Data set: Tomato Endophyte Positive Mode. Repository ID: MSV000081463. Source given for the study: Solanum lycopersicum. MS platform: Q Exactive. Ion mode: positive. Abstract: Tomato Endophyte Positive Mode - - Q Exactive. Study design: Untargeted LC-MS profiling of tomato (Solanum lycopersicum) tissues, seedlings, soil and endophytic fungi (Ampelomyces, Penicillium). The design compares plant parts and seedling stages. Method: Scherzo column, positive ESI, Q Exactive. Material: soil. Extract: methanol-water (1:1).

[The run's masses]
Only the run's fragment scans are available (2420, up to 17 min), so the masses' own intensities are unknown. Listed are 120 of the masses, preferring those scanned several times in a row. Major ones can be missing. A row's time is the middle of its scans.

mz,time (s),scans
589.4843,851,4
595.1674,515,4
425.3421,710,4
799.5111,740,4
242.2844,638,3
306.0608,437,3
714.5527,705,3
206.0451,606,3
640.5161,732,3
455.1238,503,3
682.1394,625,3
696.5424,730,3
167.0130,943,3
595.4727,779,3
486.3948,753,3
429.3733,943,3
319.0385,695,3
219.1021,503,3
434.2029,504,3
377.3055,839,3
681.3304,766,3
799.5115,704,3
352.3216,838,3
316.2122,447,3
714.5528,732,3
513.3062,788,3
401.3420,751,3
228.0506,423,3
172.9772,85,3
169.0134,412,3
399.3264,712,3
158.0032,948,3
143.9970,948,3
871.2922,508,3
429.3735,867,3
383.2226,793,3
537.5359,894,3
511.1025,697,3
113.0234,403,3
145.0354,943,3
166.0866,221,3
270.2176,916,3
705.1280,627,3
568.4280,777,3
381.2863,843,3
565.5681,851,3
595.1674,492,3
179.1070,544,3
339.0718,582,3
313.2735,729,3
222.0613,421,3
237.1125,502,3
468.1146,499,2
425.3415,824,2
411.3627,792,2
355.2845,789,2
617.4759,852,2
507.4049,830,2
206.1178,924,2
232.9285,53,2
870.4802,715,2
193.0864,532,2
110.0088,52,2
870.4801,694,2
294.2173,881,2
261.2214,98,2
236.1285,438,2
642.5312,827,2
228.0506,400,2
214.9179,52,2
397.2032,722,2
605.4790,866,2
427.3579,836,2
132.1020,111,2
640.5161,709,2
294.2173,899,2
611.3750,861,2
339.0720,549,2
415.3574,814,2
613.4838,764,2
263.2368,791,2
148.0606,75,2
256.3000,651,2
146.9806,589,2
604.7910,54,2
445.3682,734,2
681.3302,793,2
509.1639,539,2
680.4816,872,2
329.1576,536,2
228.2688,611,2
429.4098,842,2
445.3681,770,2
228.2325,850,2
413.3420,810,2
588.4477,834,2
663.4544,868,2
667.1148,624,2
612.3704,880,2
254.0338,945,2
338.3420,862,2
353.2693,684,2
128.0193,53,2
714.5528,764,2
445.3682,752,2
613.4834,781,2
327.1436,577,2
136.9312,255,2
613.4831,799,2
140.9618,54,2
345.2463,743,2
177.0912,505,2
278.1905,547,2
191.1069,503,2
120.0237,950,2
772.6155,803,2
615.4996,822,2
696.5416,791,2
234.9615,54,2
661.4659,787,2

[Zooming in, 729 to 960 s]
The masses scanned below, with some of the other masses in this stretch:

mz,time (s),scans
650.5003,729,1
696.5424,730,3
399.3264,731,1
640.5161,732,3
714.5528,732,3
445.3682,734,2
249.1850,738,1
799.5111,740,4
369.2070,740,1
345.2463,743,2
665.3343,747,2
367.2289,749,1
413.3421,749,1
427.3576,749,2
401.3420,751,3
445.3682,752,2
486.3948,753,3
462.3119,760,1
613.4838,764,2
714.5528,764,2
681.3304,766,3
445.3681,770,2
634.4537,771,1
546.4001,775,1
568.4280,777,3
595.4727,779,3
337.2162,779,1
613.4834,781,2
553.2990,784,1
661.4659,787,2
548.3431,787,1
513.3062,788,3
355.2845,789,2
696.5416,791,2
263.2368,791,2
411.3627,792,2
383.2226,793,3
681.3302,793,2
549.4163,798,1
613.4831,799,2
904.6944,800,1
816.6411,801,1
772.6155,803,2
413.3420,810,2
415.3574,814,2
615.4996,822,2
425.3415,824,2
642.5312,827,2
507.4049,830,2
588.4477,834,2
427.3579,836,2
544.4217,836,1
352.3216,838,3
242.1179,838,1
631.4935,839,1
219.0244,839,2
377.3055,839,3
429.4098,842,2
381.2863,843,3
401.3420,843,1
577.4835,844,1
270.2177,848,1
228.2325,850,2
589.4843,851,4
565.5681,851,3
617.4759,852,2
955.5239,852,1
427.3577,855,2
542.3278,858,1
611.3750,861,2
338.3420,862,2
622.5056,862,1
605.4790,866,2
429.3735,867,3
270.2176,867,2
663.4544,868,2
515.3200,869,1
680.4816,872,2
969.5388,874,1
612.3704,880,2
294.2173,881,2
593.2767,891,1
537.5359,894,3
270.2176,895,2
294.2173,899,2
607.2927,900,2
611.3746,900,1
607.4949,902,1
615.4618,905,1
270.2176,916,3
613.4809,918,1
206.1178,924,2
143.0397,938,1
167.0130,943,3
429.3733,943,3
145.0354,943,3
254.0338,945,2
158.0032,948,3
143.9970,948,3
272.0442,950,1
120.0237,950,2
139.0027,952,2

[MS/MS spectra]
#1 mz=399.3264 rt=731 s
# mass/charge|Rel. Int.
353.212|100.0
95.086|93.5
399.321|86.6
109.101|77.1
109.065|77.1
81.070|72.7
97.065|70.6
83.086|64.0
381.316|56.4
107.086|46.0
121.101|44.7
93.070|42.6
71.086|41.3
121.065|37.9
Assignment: Mass differences fit H2O to 381.316. By mass alone: 121.101 C9H13+, 109.101 C8H13+, 109.065 C7H9O+, 107.086 C8H11+, 95.086 C7H11+, 93.070 C7H9+, 83.086 C6H11+, 81.070 C6H9+, 71.086 C5H11+.

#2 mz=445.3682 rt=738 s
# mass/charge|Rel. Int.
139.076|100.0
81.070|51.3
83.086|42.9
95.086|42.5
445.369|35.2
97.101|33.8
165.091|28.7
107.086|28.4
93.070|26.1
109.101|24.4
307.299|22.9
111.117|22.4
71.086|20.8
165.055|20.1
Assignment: Composition C29H49O3+; not identified further.
Peak formulas, by exact mass:
  m/z 71.086 C5H11+
  m/z 81.070 C6H9+
  m/z 83.086 C6H11+
  m/z 93.070 C7H9+
  m/z 95.086 C7H11+
  m/z 97.101 C7H13+
  m/z 107.086 C8H11+
  m/z 109.101 C8H13+
  m/z 111.117 C8H15+
  m/z 139.076 C8H11O2+
  m/z 165.055 C9H9O3+
  m/z 165.091 C10H13O2+
  m/z 307.299 C21H39O+
  m/z 445.369 C29H49O3+ precursor

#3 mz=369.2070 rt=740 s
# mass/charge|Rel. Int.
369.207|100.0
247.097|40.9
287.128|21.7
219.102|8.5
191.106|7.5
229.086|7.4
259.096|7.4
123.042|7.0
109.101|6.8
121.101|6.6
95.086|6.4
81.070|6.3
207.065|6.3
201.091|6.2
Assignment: Best ion formula, uncertain: C23H29O4+.
Peak formulas, by exact mass:
  m/z 81.070 C6H9+
  m/z 95.086 C7H11+
  m/z 109.101 C8H13+
  m/z 121.101 C9H13+
  m/z 191.106 C12H15O2+
  m/z 201.091 C13H13O2+
  m/z 207.065 C11H11O4+
  m/z 219.102 C13H15O3+
  m/z 229.086 C14H13O3+
  m/z 247.097 C14H15O4+
  m/z 259.096 C15H15O4+
  m/z 287.128 C17H19O4+
  m/z 369.207 C23H29O4+ precursor

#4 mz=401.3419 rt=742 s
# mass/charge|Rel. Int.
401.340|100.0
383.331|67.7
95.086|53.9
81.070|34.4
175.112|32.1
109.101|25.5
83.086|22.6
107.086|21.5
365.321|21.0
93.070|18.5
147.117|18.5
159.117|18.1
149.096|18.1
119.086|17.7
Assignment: [M+H]+ of C27H44O2; probably 7-Oxocholesterol, CC(C)CCCC(C)C1CCC2C3C(=O)C=C4CC(O)CCC4(C)C3CCC12C or a near isomer. Class: Steroids and steroid derivatives.
Peak formulas, by exact mass:
  m/z 81.070 C6H9+
  m/z 83.086 C6H11+
  m/z 93.070 C7H9+
  m/z 95.086 C7H11+
  m/z 107.086 C8H11+
  m/z 109.101 C8H13+
  m/z 119.086 C9H11+
  m/z 147.117 C11H15+
  m/z 149.096 C10H13O+
  m/z 159.117 C12H15+
  m/z 175.112 C12H15O+
  m/z 365.321 C27H41+
  m/z 383.331 C27H43O+
  m/z 401.340 C27H45O2+ precursor
Possible structures for C27H44O2 [M+H]+ (probability):
  7-Oxocholesterol, CC(C)CCCC(C)C1CCC2C3C(=O)C=C4CC(O)CCC4(C)C3CCC12C, p=0.22
  CC(C)CCCC(C)C1CCC2C3C(=O)C4OC45CCCCC5(C)C3CCC12C, p=0.06
  7-Dehydrocholesterol 5,6-oxide, CC(C)CCCC(C)C1CCC2C3=CC4OC45CC(O)CCC5(C)C3CCC21C, p=0.04
  other, p=0.68

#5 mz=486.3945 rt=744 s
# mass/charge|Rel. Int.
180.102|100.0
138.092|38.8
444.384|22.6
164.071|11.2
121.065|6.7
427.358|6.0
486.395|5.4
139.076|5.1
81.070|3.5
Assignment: Composition C31H52NO3+; not identified further.
Peak formulas, by exact mass:
  m/z 121.065 C8H9O+
  m/z 138.092 C8H12NO+
  m/z 139.076 C8H11O2+
  m/z 164.071 C9H10NO2+
  m/z 180.102 C10H14NO2+
  m/z 427.358 C29H47O2+
  m/z 444.384 C29H50NO2+
  m/z 486.395 C31H52NO3+ precursor

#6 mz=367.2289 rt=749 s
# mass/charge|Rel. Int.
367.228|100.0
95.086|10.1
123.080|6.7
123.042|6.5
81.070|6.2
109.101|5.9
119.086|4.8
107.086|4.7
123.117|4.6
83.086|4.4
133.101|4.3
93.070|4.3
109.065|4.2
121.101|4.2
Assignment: By mass alone: 133.101 C10H13+, 123.117 C9H15+, 121.101 C9H13+, 119.086 C9H11+, 109.101 C8H13+, 109.065 C7H9O+, 107.086 C8H11+, 95.086 C7H11+, 93.070 C7H9+, 83.086 C6H11+, 81.070 C6H9+.

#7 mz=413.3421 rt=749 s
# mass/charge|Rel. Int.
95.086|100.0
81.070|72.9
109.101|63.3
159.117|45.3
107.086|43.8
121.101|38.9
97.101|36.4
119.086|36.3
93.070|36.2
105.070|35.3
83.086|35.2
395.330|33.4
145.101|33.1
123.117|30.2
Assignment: Best ion formula, uncertain: C28H45O2+.
Peak formulas, by exact mass:
  m/z 81.070 C6H9+
  m/z 83.086 C6H11+
  m/z 93.070 C7H9+
  m/z 95.086 C7H11+
  m/z 97.101 C7H13+
  m/z 105.070 C8H9+
  m/z 107.086 C8H11+
  m/z 109.101 C8H13+
  m/z 119.086 C9H11+
  m/z 121.101 C9H13+
  m/z 123.117 C9H15+
  m/z 145.101 C11H13+
  m/z 159.117 C12H15+
  m/z 395.330 C28H43O+

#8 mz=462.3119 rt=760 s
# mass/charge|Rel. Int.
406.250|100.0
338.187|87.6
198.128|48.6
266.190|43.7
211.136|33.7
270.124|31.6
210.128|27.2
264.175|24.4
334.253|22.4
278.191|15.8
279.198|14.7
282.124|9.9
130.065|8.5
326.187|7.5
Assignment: echinulin, C29H39N3O2, [M+H]+, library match (level 2). SMILES C=CC(C)(C)c1[nH]c2c(CC=C(C)C)cc(CC=C(C)C)cc2c1CC1NC(=O)C(C)NC1=O. Compound class: Carboxylic acids and derivatives.
Peak formulas, by exact mass:
  m/z 130.065 C9H8N+ indolylmethyl (quinolinium)
  m/z 198.128 C14H16N+
  m/z 210.128 C15H16N+
  m/z 211.136 C15H17N+•
  m/z 264.175 C19H22N+
  m/z 266.190 C19H24N+
  m/z 270.124 C15H16N3O2+
  m/z 278.191 C20H24N+
  m/z 279.198 C20H25N+•
  m/z 282.124 C16H16N3O2+
  m/z 326.187 C19H24N3O2+
  m/z 334.253 C24H32N+
  m/z 338.187 C20H24N3O2+
  m/z 406.250 C25H32N3O2+

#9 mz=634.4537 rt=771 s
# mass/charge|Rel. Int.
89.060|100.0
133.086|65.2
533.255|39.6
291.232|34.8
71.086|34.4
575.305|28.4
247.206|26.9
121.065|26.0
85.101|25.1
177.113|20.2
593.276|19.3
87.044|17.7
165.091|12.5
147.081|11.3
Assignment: Tentatively Nonoxynol-9, CCCCCCCCCc1ccc(OCCOCCOCCOCCOCCOCCOCCOCCOCCO)cc1 (C33H60O10, [M+NH4]+).
Peak formulas, by exact mass:
  m/z 71.086 C5H11+
  m/z 85.101 C6H13+
  m/z 87.044 C4H7O2+
  m/z 89.060 C4H9O2+
  m/z 121.065 C8H9O+
  m/z 133.086 C6H13O3+
  m/z 147.081 C10H11O+
  m/z 165.091 C10H13O2+
  m/z 177.113 C8H17O4+
  m/z 247.206 C17H27O+
  m/z 291.232 C19H31O2+
Possible structures for C33H60O10 [M+NH4]+ (probability):
  Nonoxynol-9, CCCCCCCCCc1ccc(OCCOCCOCCOCCOCCOCCOCCOCCOCCO)cc1, p=0.52
  CCCCCCC(C)(C)c1ccc(OCCOCCOCCOCCOCCOCCOCCOCCOCCO)cc1, p=0.08
  CCC(C)CC(C)(CC)c1ccc(OCCOCCOCCOCCOCCOCCOCCOCCOCCO)cc1, p=0.06
  CCC(C)CCC(CC)c1ccc(OCCOCCOCCOCCOCCOCCOCCOCCOCCO)cc1, p=0.06
  other, p=0.28

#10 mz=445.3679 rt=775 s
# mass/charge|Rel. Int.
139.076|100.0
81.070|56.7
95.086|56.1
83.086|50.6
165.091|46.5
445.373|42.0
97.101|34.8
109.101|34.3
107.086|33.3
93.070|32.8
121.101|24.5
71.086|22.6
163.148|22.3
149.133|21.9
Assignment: Composition C29H49O3+; not identified further.
Peak formulas, by exact mass:
  m/z 71.086 C5H11+
  m/z 81.070 C6H9+
  m/z 83.086 C6H11+
  m/z 93.070 C7H9+
  m/z 95.086 C7H11+
  m/z 97.101 C7H13+
  m/z 107.086 C8H11+
  m/z 109.101 C8H13+
  m/z 121.101 C9H13+
  m/z 139.076 C8H11O2+
  m/z 149.133 C11H17+
  m/z 163.148 C12H19+
  m/z 165.091 C10H13O2+
  m/z 445.373 C29H49O3+ precursor

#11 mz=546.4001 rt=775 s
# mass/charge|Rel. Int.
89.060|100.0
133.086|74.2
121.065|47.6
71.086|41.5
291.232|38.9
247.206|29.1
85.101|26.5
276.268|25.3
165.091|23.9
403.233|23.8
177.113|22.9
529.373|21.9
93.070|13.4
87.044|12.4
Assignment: Composition C29H56NO8+; not identified further. Class: Benzene and substituted derivatives.
Peak formulas, by exact mass:
  m/z 71.086 C5H11+
  m/z 85.101 C6H13+
  m/z 87.044 C4H7O2+
  m/z 93.070 C7H9+
  m/z 121.065 C8H9O+
  m/z 165.091 C10H13O2+
  m/z 247.206 C17H27O+
  m/z 276.268 C19H34N+
  m/z 291.232 C19H31O2+
  m/z 403.233 C20H35O8+
  m/z 529.373 C29H53O8+

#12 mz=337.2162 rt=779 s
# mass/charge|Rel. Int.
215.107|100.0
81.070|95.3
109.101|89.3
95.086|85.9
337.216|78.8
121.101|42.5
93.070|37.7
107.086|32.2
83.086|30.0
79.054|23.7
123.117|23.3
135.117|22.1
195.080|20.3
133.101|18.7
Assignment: Composition C23H29O2+; not identified further.
Peak formulas, by exact mass:
  m/z 79.054 C6H7+
  m/z 81.070 C6H9+
  m/z 83.086 C6H11+
  m/z 93.070 C7H9+
  m/z 95.086 C7H11+
  m/z 107.086 C8H11+
  m/z 109.101 C8H13+
  m/z 121.101 C9H13+
  m/z 123.117 C9H15+
  m/z 133.101 C10H13+
  m/z 135.117 C10H15+
  m/z 195.080 C14H11O+
  m/z 215.107 C14H15O2+
  m/z 337.216 C23H29O2+ precursor

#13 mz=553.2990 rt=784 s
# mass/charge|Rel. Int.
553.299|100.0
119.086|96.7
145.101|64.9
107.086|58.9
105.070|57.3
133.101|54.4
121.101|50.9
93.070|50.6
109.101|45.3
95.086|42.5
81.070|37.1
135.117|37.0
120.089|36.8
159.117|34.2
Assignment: Ion C27H46NaO10+, likely [M+Na]+ of C27H46O10; structure open. This ion alone may not settle the call.
Peak formulas, by exact mass:
  m/z 81.070 C6H9+
  m/z 93.070 C7H9+
  m/z 95.086 C7H11+
  m/z 105.070 C8H9+
  m/z 107.086 C8H11+
  m/z 109.101 C8H13+
  m/z 119.086 C9H11+
  m/z 121.101 C9H13+
  m/z 133.101 C10H13+
  m/z 135.117 C10H15+
  m/z 145.101 C11H13+
  m/z 159.117 C12H15+
  m/z 553.299 C27H46NaO10+ precursor

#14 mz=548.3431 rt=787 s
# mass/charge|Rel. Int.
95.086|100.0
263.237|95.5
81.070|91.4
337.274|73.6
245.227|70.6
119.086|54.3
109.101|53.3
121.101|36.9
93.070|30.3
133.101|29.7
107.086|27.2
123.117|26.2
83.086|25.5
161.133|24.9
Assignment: Comes out with scan 13, and together they fit one molecule, C27H46O10, as [M+Na]+ there and [M+NH4]+ here. That would make the ion C27H50NO10+.
Peak formulas, by exact mass:
  m/z 81.070 C6H9+
  m/z 83.086 C6H11+
  m/z 93.070 C7H9+
  m/z 95.086 C7H11+
  m/z 107.086 C8H11+
  m/z 109.101 C8H13+
  m/z 119.086 C9H11+
  m/z 121.101 C9H13+
  m/z 123.117 C9H15+
  m/z 133.101 C10H13+
  m/z 161.133 C12H17+
  m/z 245.227 C18H29+
  m/z 263.237 C18H31O+
  m/z 337.274 C21H37O3+

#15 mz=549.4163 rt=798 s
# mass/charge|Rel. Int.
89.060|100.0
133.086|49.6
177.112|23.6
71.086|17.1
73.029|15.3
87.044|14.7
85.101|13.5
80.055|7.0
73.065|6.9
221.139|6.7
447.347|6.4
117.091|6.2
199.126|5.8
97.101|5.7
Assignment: By mass alone: 97.101 C7H13+, 89.060 C4H9O2+, 87.044 C4H7O2+, 85.101 C6H13+, 73.065 C4H9O+, 73.029 C3H5O2+, 71.086 C5H11+.

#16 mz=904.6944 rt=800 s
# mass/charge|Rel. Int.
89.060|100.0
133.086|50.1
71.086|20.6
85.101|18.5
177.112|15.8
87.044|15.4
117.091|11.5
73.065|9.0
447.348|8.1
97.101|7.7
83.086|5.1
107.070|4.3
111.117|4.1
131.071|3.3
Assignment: Ion C46H98NO15+, likely [M+NH4]+ of C46H94O15; structure open. Class: Organooxygen compounds.
Peak formulas, by exact mass:
  m/z 71.086 C5H11+
  m/z 73.065 C4H9O+
  m/z 83.086 C6H11+
  m/z 85.101 C6H13+
  m/z 87.044 C4H7O2+
  m/z 89.060 C4H9O2+
  m/z 97.101 C7H13+
  m/z 107.070 C4H11O3+
  m/z 111.117 C8H15+
  m/z 117.091 C6H13O2+
  m/z 133.086 C6H13O3+
  m/z 177.112 C8H17O4+
  m/z 447.348 C28H47O4+
Possible structures for C46H94O15 [M+NH4]+ (probability):
  CCCCCCCCCCCCCCCCCCOCCOCCOCCOCCOCCOCCOCCOCCOCCOCCOCCOCCOCCOCCO, p=0.49
  other, p=0.51

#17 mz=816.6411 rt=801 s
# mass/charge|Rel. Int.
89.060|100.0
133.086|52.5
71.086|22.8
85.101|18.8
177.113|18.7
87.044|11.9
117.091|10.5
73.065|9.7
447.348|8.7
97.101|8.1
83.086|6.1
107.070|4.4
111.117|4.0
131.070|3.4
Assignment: Ion C42H90NO13+, likely [M+NH4]+ of C42H86O13; structure open. Class: Organooxygen compounds.
Peak formulas, by exact mass:
  m/z 71.086 C5H11+
  m/z 73.065 C4H9O+
  m/z 83.086 C6H11+
  m/z 85.101 C6H13+
  m/z 87.044 C4H7O2+
  m/z 89.060 C4H9O2+
  m/z 97.101 C7H13+
  m/z 107.070 C4H11O3+
  m/z 117.091 C6H13O2+
  m/z 133.086 C6H13O3+
  m/z 177.113 C8H17O4+
  m/z 447.348 C28H47O4+
Possible structures for C42H86O13 [M+NH4]+ (probability):
  CCCCCCCCCCCCCCCCCCOCCOCCOCCOCCOCCOCCOCCOCCOCCOCCOCCOCCO, p=0.49
  other, p=0.51

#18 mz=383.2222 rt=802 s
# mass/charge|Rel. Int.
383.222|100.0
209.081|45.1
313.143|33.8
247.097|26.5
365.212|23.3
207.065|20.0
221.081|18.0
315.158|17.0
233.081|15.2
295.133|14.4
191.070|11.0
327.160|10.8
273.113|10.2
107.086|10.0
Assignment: Formula only (level 4): ion C24H31O4+; adduct uncertain.
Peak formulas, by exact mass:
  m/z 107.086 C8H11+
  m/z 191.070 C11H11O3+
  m/z 207.065 C11H11O4+
  m/z 209.081 C11H13O4+
  m/z 221.081 C12H13O4+
  m/z 233.081 C13H13O4+
  m/z 247.097 C14H15O4+
  m/z 273.113 C16H17O4+
  m/z 295.133 C19H19O3+
  m/z 313.143 C19H21O4+
  m/z 315.158 C19H23O4+
  m/z 327.160 C20H23O4+
  m/z 365.212 C24H29O3+
  m/z 383.222 C24H31O4+ precursor

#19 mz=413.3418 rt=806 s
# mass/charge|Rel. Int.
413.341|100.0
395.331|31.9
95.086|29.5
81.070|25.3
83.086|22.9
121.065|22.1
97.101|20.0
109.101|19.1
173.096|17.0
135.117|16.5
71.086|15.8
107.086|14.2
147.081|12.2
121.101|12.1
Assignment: Composition C28H45O2+; not identified further. Class: Steroids and steroid derivatives.
Peak formulas, by exact mass:
  m/z 71.086 C5H11+
  m/z 81.070 C6H9+
  m/z 83.086 C6H11+
  m/z 95.086 C7H11+
  m/z 97.101 C7H13+
  m/z 107.086 C8H11+
  m/z 109.101 C8H13+
  m/z 121.065 C8H9O+
  m/z 121.101 C9H13+
  m/z 135.117 C10H15+
  m/z 147.081 C10H11O+
  m/z 173.096 C12H13O+
  m/z 395.331 C28H43O+
  m/z 413.341 C28H45O2+ precursor
Possible structures for C28H44O2 [M+H]+ (probability):
  1alpha-hydroxyvitamin D2, C=C1C(=CC=C2CCCC3(C)C2CCC3C(C)C=CC(C)C(C)C)CC(O)CC1O, p=0.08
  CC(CCC(C)(O)C(C)C)C1CCC2C3CC=C4C=C(O)C=CC4(C)C3CCC12C, p=0.07
  other, p=0.85

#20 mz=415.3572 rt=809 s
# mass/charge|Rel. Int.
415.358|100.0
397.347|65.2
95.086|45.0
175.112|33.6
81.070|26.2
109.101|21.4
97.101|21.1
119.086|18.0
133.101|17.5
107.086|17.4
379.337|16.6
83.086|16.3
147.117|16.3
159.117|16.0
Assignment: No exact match. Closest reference: cholestan-6-oxo-3,5-diol (LMST01010126), CC(C)CCCC(C)C1CCC2C3CC(=O)C4(O)CC(O)CCC4(C)C3CCC12C ([M+H-H2O]+ 401.3414), shifted by +14.0157 (+CH2). Ion formula C28H47O2+. Most simply one more CH2 (methylated form or homolog), position undetermined. The scaffold is a hypothesis.
Peak formulas, by exact mass:
  m/z 81.070 C6H9+
  m/z 83.086 C6H11+
  m/z 95.086 C7H11+
  m/z 97.101 C7H13+
  m/z 107.086 C8H11+
  m/z 109.101 C8H13+
  m/z 119.086 C9H11+
  m/z 133.101 C10H13+
  m/z 147.117 C11H15+
  m/z 159.117 C12H15+
  m/z 175.112 C12H15O+
  m/z 379.337 C28H43+
  m/z 397.347 C28H45O+
  m/z 415.358 C28H47O2+ precursor

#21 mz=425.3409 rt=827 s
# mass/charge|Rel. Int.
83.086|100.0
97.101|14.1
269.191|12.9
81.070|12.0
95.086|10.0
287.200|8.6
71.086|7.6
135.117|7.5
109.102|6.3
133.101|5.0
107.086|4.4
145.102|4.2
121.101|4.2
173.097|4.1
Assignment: Ion C29H45O2+, likely [M+H]+ of C29H44O2; structure open. Class: Steroids and steroid derivatives.
Peak formulas, by exact mass:
  m/z 71.086 C5H11+
  m/z 81.070 C6H9+
  m/z 83.086 C6H11+
  m/z 95.086 C7H11+
  m/z 97.101 C7H13+
  m/z 107.086 C8H11+
  m/z 109.102 C8H13+
  m/z 121.101 C9H13+
  m/z 133.101 C10H13+
  m/z 135.117 C10H15+
  m/z 145.102 C11H13+
  m/z 173.097 C12H13O+
  m/z 269.191 C19H25O+
  m/z 287.200 C19H27O2+
Possible structures for C29H44O2 [M+H]+ (probability):
  stigmasta-4,22-diene-3,6-dione, CCC(C=CC(C)C1CCC2C3CC(=O)C4=CC(=O)CCC4(C)C3CCC12C)C(C)C, p=0.43
  CCC(C=CC(C)C1CCC2C3CC=C4CC(=O)CCC4(C)C3C(=O)CC12C)C(C)C, p=0.06
  other, p=0.51

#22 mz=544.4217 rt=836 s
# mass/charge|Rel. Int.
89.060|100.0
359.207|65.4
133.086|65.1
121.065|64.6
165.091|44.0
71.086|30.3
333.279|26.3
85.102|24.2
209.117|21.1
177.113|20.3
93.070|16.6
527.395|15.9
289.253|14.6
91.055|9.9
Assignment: Ion C30H58NO7+, likely [M+NH4]+ of C30H54O7; structure open. Class: Benzene and substituted derivatives.
Peak formulas, by exact mass:
  m/z 71.086 C5H11+
  m/z 85.102 C6H13+
  m/z 91.055 C7H7+
  m/z 93.070 C7H9+
  m/z 121.065 C8H9O+
  m/z 165.091 C10H13O2+
  m/z 209.117 C12H17O3+
  m/z 289.253 C20H33O+
  m/z 359.207 C18H31O7+
  m/z 527.395 C30H55O7+

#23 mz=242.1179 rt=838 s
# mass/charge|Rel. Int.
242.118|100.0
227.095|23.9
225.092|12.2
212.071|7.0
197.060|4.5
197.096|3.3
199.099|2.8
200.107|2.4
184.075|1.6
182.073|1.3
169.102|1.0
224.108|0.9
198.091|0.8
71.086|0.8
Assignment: Ion C15H16NO2+, likely [M+H]+ of C15H15NO2; structure open.
Peak formulas, by exact mass:
  m/z 184.075 C12H10NO+
  m/z 197.060 C13H9O2+
  m/z 197.096 C14H13O+
  m/z 199.099 C13H13NO+•
  m/z 200.107 C13H14NO+
  m/z 212.071 C13H10NO2+
  m/z 225.092 C15H13O2+
  m/z 227.095 C14H13NO2+•
  m/z 242.118 C15H16NO2+ precursor
Possible structures (probability):
  Cc1cc2c(C3(N)CC3)c3oc(C)cc3cc2o1 as [M+H]+, p=0.13
  Cc1cc2c(C(C)(C)N)c3oc(C)cc3c(O)c2o1 as [M+H-H2O]+, p=0.03
  other, p=0.84

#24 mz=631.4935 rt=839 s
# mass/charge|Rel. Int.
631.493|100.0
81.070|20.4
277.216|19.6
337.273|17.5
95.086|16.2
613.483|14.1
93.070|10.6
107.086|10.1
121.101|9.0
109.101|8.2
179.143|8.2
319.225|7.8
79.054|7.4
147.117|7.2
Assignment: Ion C39H67O6+, likely [M+H]+ of C39H66O6; structure open. Class: Glycerolipids.
Peak formulas, by exact mass:
  m/z 79.054 C6H7+
  m/z 81.070 C6H9+
  m/z 93.070 C7H9+
  m/z 95.086 C7H11+
  m/z 107.086 C8H11+
  m/z 109.101 C8H13+
  m/z 121.101 C9H13+
  m/z 147.117 C11H15+
  m/z 179.143 C12H19O+
  m/z 277.216 C18H29O2+
  m/z 337.273 C21H37O3+
  m/z 613.483 C39H65O5+
  m/z 631.493 C39H67O6+ precursor

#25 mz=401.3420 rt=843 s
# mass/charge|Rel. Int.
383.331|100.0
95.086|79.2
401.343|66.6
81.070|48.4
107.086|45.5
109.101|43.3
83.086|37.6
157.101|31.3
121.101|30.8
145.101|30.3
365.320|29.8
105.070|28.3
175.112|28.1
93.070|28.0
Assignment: Ion C27H45O2+, likely [M+H]+ of C27H44O2; structure open. Class: Steroids and steroid derivatives.
Peak formulas, by exact mass:
  m/z 81.070 C6H9+
  m/z 83.086 C6H11+
  m/z 93.070 C7H9+
  m/z 95.086 C7H11+
  m/z 105.070 C8H9+
  m/z 107.086 C8H11+
  m/z 109.101 C8H13+
  m/z 121.101 C9H13+
  m/z 145.101 C11H13+
  m/z 157.101 C12H13+
  m/z 175.112 C12H15O+
  m/z 365.320 C27H41+
  m/z 383.331 C27H43O+
  m/z 401.343 C27H45O2+ precursor
Possible structures for C27H44O2 [M+H]+ (probability):
  CC(C)CCCC(C)C1CCC2C3CC(O)C4=CC(=O)CCC4(C)C3CCC12C, p=0.10
  7-alpha-hydroxy-4-cholesten-3-one, CC(C)CCCC(C)C1CCC2C3C(O)CC4=CC(=O)CCC4(C)C3CCC12C, p=0.09
  CC(C)CCCC(C)C1CC(O)C2C3CC=C4CC(=O)CCC4(C)C3CCC12C, p=0.05
  CC(C)CCCC(C)C1CCC2C3C(O)CC4=CCC(=O)CC4(C)C3CCC12C, p=0.04
  other, p=0.72

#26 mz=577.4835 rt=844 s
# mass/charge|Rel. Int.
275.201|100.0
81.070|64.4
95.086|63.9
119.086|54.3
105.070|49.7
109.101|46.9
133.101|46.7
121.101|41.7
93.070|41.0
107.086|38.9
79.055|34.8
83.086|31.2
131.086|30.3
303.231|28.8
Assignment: Best ion formula, uncertain: C36H65O5+.
Peak formulas, by exact mass:
  m/z 79.055 C6H7+
  m/z 81.070 C6H9+
  m/z 83.086 C6H11+
  m/z 93.070 C7H9+
  m/z 95.086 C7H11+
  m/z 105.070 C8H9+
  m/z 107.086 C8H11+
  m/z 109.101 C8H13+
  m/z 119.086 C9H11+
  m/z 121.101 C9H13+
  m/z 131.086 C10H11+
  m/z 133.101 C10H13+
  m/z 275.201 C18H27O2+
  m/z 303.231 C20H31O2+

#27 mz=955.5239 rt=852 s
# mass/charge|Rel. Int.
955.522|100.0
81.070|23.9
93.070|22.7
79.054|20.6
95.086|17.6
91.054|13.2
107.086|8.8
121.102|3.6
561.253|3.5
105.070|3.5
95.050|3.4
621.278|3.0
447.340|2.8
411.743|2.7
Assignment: By mass alone: 121.102 C9H13+, 107.086 C8H11+, 105.070 C8H9+, 95.086 C7H11+, 95.050 C6H7O+, 93.070 C7H9+, 91.054 C7H7+, 81.070 C6H9+, 79.054 C6H7+.

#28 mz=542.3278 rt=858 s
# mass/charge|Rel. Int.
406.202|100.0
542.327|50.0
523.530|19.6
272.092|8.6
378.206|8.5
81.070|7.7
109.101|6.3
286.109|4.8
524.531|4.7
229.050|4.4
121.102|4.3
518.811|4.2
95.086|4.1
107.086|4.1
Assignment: By mass alone: 109.101 C8H13+, 81.070 C6H9+. Formula candidates: C35H44NO4+, score 0.18.

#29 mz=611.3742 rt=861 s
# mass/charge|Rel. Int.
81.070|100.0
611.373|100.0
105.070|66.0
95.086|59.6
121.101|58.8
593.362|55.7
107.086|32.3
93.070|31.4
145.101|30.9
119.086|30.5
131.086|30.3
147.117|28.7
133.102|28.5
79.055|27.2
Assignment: Mass differences fit H2O to 593.362. Formula candidates: C40H51O5+, score 0.85. The first would be C40H50O5 as [M+H]+. Assuming C40H51O5+: fragment formulas: 593.362 C40H49O4+, 147.117 C11H15+, 145.101 C11H13+, 133.102 C10H13+, 131.086 C10H11+, 121.101 C9H13+, 119.086 C9H11+, 107.086 C8H11+, 105.070 C8H9+, 95.086 C7H11+, 93.070 C7H9+, 81.070 C6H9+, 79.055 C6H7+.

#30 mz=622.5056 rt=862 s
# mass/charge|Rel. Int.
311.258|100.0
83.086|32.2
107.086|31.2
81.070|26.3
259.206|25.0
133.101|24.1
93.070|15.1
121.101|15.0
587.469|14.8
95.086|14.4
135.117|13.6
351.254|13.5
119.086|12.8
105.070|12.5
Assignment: Best ion formula, uncertain: C37H68NO6+.
Peak formulas, by exact mass:
  m/z 81.070 C6H9+
  m/z 83.086 C6H11+
  m/z 93.070 C7H9+
  m/z 95.086 C7H11+
  m/z 105.070 C8H9+
  m/z 107.086 C8H11+
  m/z 119.086 C9H11+
  m/z 121.101 C9H13+
  m/z 133.101 C10H13+
  m/z 135.117 C10H15+
  m/z 259.206 C18H27O+
  m/z 311.258 C19H35O3+
  m/z 351.254 C21H35O4+
  m/z 587.469 C37H63O5+

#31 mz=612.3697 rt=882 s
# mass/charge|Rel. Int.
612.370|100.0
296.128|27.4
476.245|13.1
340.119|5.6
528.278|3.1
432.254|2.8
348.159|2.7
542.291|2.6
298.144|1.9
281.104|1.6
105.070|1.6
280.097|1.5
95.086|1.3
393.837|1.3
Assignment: By mass alone: 105.070 C8H9+. Formula candidates: C39H50NO5+, score 0.18.

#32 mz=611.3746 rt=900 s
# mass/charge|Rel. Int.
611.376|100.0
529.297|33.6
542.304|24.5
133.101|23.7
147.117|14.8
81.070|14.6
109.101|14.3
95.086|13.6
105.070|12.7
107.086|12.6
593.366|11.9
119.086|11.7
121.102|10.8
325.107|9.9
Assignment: Mass differences fit H2O to 593.366. Formula candidates: C40H51O5+, score 0.64; C28H55N2O12+, score 0.30. The first would be C40H50O5 as [M+H]+. Assuming C40H51O5+: assigned product ions: 593.366 C40H49O4+, 529.297 C34H41O5+, 325.107 C19H17O5+, 147.117 C11H15+, 133.101 C10H13+, 121.102 C9H13+, 119.086 C9H11+, 109.101 C8H13+, 107.086 C8H11+, 105.070 C8H9+, 95.086 C7H11+, 81.070 C6H9+.

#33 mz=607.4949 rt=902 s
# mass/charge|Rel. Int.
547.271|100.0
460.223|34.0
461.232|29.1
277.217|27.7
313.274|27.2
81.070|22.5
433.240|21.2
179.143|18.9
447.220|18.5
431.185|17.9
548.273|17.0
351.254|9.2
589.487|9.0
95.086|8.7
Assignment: Best ion formula, uncertain: C37H67O6+. This ion alone may not settle the call.

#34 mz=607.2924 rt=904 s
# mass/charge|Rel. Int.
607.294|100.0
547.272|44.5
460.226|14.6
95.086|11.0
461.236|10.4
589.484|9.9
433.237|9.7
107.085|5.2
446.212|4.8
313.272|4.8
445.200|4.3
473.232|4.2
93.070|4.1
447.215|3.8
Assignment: Ion C36H39N4O5+, likely [M+H]+ of C36H38N4O5; structure open. A better scan would help confirm this.
Peak formulas, by exact mass:
  m/z 93.070 C7H9+
  m/z 95.086 C7H11+
  m/z 107.085 C8H11+
  m/z 445.200 C28H29O5+
  m/z 446.212 C31H28NO2+
  m/z 447.215 C28H31O5+
  m/z 461.236 C30H29N4O+
  m/z 547.272 C34H35N4O3+
  m/z 607.294 C36H39N4O5+ precursor

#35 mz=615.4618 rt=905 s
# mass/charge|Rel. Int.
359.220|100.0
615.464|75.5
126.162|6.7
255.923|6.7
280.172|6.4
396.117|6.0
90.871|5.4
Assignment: Best ion formula, uncertain: C38H63O6+. A better scan would help confirm this.
Peak formulas, by exact mass:
  m/z 359.220 C22H31O4+
  m/z 615.464 C38H63O6+ precursor

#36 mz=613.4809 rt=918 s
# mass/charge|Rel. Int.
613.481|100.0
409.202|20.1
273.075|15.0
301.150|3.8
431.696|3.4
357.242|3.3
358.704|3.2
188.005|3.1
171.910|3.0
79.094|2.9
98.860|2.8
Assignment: Best ion formula, uncertain: C39H65O5+. A better scan would help confirm this.

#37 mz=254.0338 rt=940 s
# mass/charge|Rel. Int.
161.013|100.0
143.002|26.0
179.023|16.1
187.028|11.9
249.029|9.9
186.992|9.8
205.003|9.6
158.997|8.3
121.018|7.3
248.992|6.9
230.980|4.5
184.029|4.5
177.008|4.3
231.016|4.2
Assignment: Likely metal adduct ion.

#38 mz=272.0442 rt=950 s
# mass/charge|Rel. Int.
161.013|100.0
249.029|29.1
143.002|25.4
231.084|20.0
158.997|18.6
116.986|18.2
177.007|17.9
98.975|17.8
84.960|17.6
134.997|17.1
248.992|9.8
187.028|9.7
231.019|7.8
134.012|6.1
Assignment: Mass differences fit C5H7NO3 to 143.002.

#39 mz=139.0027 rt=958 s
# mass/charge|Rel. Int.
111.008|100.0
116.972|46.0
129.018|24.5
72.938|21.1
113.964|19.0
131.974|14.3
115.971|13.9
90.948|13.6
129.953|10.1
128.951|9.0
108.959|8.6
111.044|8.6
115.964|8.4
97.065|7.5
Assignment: Composition C6H3O4+; not identified further. Some main peaks are unassigned, so the spectrum may be mixed.

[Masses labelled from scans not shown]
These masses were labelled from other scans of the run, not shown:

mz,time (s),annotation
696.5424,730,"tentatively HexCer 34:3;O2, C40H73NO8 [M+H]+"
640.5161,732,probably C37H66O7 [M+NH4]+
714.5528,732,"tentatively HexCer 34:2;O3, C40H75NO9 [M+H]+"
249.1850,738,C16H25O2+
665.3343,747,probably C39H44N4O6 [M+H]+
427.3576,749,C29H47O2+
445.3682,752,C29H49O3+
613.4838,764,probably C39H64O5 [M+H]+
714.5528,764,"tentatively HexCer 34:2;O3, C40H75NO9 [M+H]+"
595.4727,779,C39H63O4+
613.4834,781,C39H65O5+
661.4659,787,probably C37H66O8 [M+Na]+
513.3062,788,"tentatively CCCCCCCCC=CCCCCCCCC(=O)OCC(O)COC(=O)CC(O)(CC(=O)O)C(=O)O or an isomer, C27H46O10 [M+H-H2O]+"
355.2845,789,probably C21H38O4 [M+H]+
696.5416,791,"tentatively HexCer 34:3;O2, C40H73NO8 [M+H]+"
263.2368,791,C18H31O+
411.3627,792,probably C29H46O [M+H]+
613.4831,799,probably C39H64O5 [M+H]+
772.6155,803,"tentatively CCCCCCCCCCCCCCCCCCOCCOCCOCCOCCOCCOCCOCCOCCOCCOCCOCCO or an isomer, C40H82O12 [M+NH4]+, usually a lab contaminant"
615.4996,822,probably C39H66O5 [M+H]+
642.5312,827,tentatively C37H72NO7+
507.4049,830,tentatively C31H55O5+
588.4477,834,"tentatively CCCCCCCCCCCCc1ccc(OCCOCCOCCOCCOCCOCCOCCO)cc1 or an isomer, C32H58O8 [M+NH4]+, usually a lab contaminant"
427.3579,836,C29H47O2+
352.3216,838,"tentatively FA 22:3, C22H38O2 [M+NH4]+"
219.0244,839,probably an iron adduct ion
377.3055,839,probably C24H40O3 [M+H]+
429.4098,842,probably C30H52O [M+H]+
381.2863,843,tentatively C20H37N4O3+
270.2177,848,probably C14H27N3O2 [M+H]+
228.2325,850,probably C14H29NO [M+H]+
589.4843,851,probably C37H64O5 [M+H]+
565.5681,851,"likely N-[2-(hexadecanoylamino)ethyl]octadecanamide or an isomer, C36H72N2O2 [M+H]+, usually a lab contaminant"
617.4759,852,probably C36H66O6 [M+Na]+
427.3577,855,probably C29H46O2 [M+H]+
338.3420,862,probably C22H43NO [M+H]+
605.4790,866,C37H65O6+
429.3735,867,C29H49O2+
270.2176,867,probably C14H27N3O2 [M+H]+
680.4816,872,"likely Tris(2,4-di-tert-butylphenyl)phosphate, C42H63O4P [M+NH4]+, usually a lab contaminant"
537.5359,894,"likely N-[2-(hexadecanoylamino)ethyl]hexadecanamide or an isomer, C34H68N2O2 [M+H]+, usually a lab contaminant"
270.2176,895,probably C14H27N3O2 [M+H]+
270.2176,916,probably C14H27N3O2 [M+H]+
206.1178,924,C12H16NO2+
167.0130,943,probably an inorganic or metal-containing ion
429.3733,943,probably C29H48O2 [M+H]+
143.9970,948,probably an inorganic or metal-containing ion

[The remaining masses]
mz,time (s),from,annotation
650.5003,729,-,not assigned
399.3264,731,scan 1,not assigned
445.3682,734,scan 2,C29H49O3+
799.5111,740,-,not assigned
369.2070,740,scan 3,tentatively C23H29O4+
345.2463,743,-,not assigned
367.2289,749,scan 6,not assigned
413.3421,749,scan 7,tentatively C28H45O2+
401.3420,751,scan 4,"likely 7-Oxocholesterol or an isomer, C27H44O2 [M+H]+"
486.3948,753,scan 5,C31H52NO3+
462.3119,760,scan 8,"putatively echinulin, C29H39N3O2 [M+H]+"
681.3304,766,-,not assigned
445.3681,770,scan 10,C29H49O3+
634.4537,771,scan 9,"tentatively Nonoxynol-9, C33H60O10 [M+NH4]+, usually a lab contaminant"
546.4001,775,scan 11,C29H56NO8+
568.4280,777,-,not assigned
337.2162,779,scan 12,C23H29O2+
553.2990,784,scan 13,probably C27H46O10 [M+Na]+
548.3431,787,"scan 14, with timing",probably [M+NH4]+ of the molecule that gives 513.3062 (C27H46O10)
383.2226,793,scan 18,C24H31O4+
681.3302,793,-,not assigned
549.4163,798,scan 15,not assigned
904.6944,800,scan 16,probably C46H94O15 [M+NH4]+
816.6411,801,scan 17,probably C42H86O13 [M+NH4]+
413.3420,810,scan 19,C28H45O2+
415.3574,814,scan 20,C28H47O2+
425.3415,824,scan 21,probably C29H44O2 [M+H]+
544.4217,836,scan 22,probably C30H54O7 [M+NH4]+
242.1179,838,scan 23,probably C15H15NO2 [M+H]+
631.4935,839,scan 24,probably C39H66O6 [M+H]+
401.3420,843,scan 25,probably C27H44O2 [M+H]+
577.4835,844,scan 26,tentatively C36H65O5+
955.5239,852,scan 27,not assigned
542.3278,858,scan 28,not assigned
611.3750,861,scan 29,not assigned
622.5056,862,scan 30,tentatively C37H68NO6+
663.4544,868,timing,"probably [M+H]+ of the molecule that gives 680.4816 (likely Tris(2,4-di-tert-butylphenyl)phosphate), usually a lab contaminant"
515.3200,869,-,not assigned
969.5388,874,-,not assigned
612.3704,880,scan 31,not assigned
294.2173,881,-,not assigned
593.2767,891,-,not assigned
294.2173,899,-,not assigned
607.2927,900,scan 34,probably C36H38N4O5 [M+H]+
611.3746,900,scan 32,not assigned
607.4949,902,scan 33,tentatively C37H67O6+
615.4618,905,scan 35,tentatively C38H63O6+
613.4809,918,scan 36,tentatively C39H65O5+
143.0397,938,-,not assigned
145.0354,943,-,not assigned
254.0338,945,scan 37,probably a metal adduct ion
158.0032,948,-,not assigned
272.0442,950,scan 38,not assigned
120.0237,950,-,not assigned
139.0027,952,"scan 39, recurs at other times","probably C6H3O4+ (the spectrum may be mixed) (perhaps background, or a peak's tail)"

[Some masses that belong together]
- At 788 s, 2 masses probably come from one molecule, tentatively CCCCCCCCC=CCCCCCCCC(=O)OCC(O)COC(=O)CC(O)(CC(=O)O)C(=O)O or an isomer (C27H46O10): 513.3062 [M+H-H2O]+ and 548.3431 [M+NH4]+.
- At 872 s, 2 masses probably come from one molecule, likely Tris(2,4-di-tert-butylphenyl)phosphate (C42H63O4P), usually a lab contaminant: 680.4816 [M+NH4]+ and 663.4544 [M+H]+.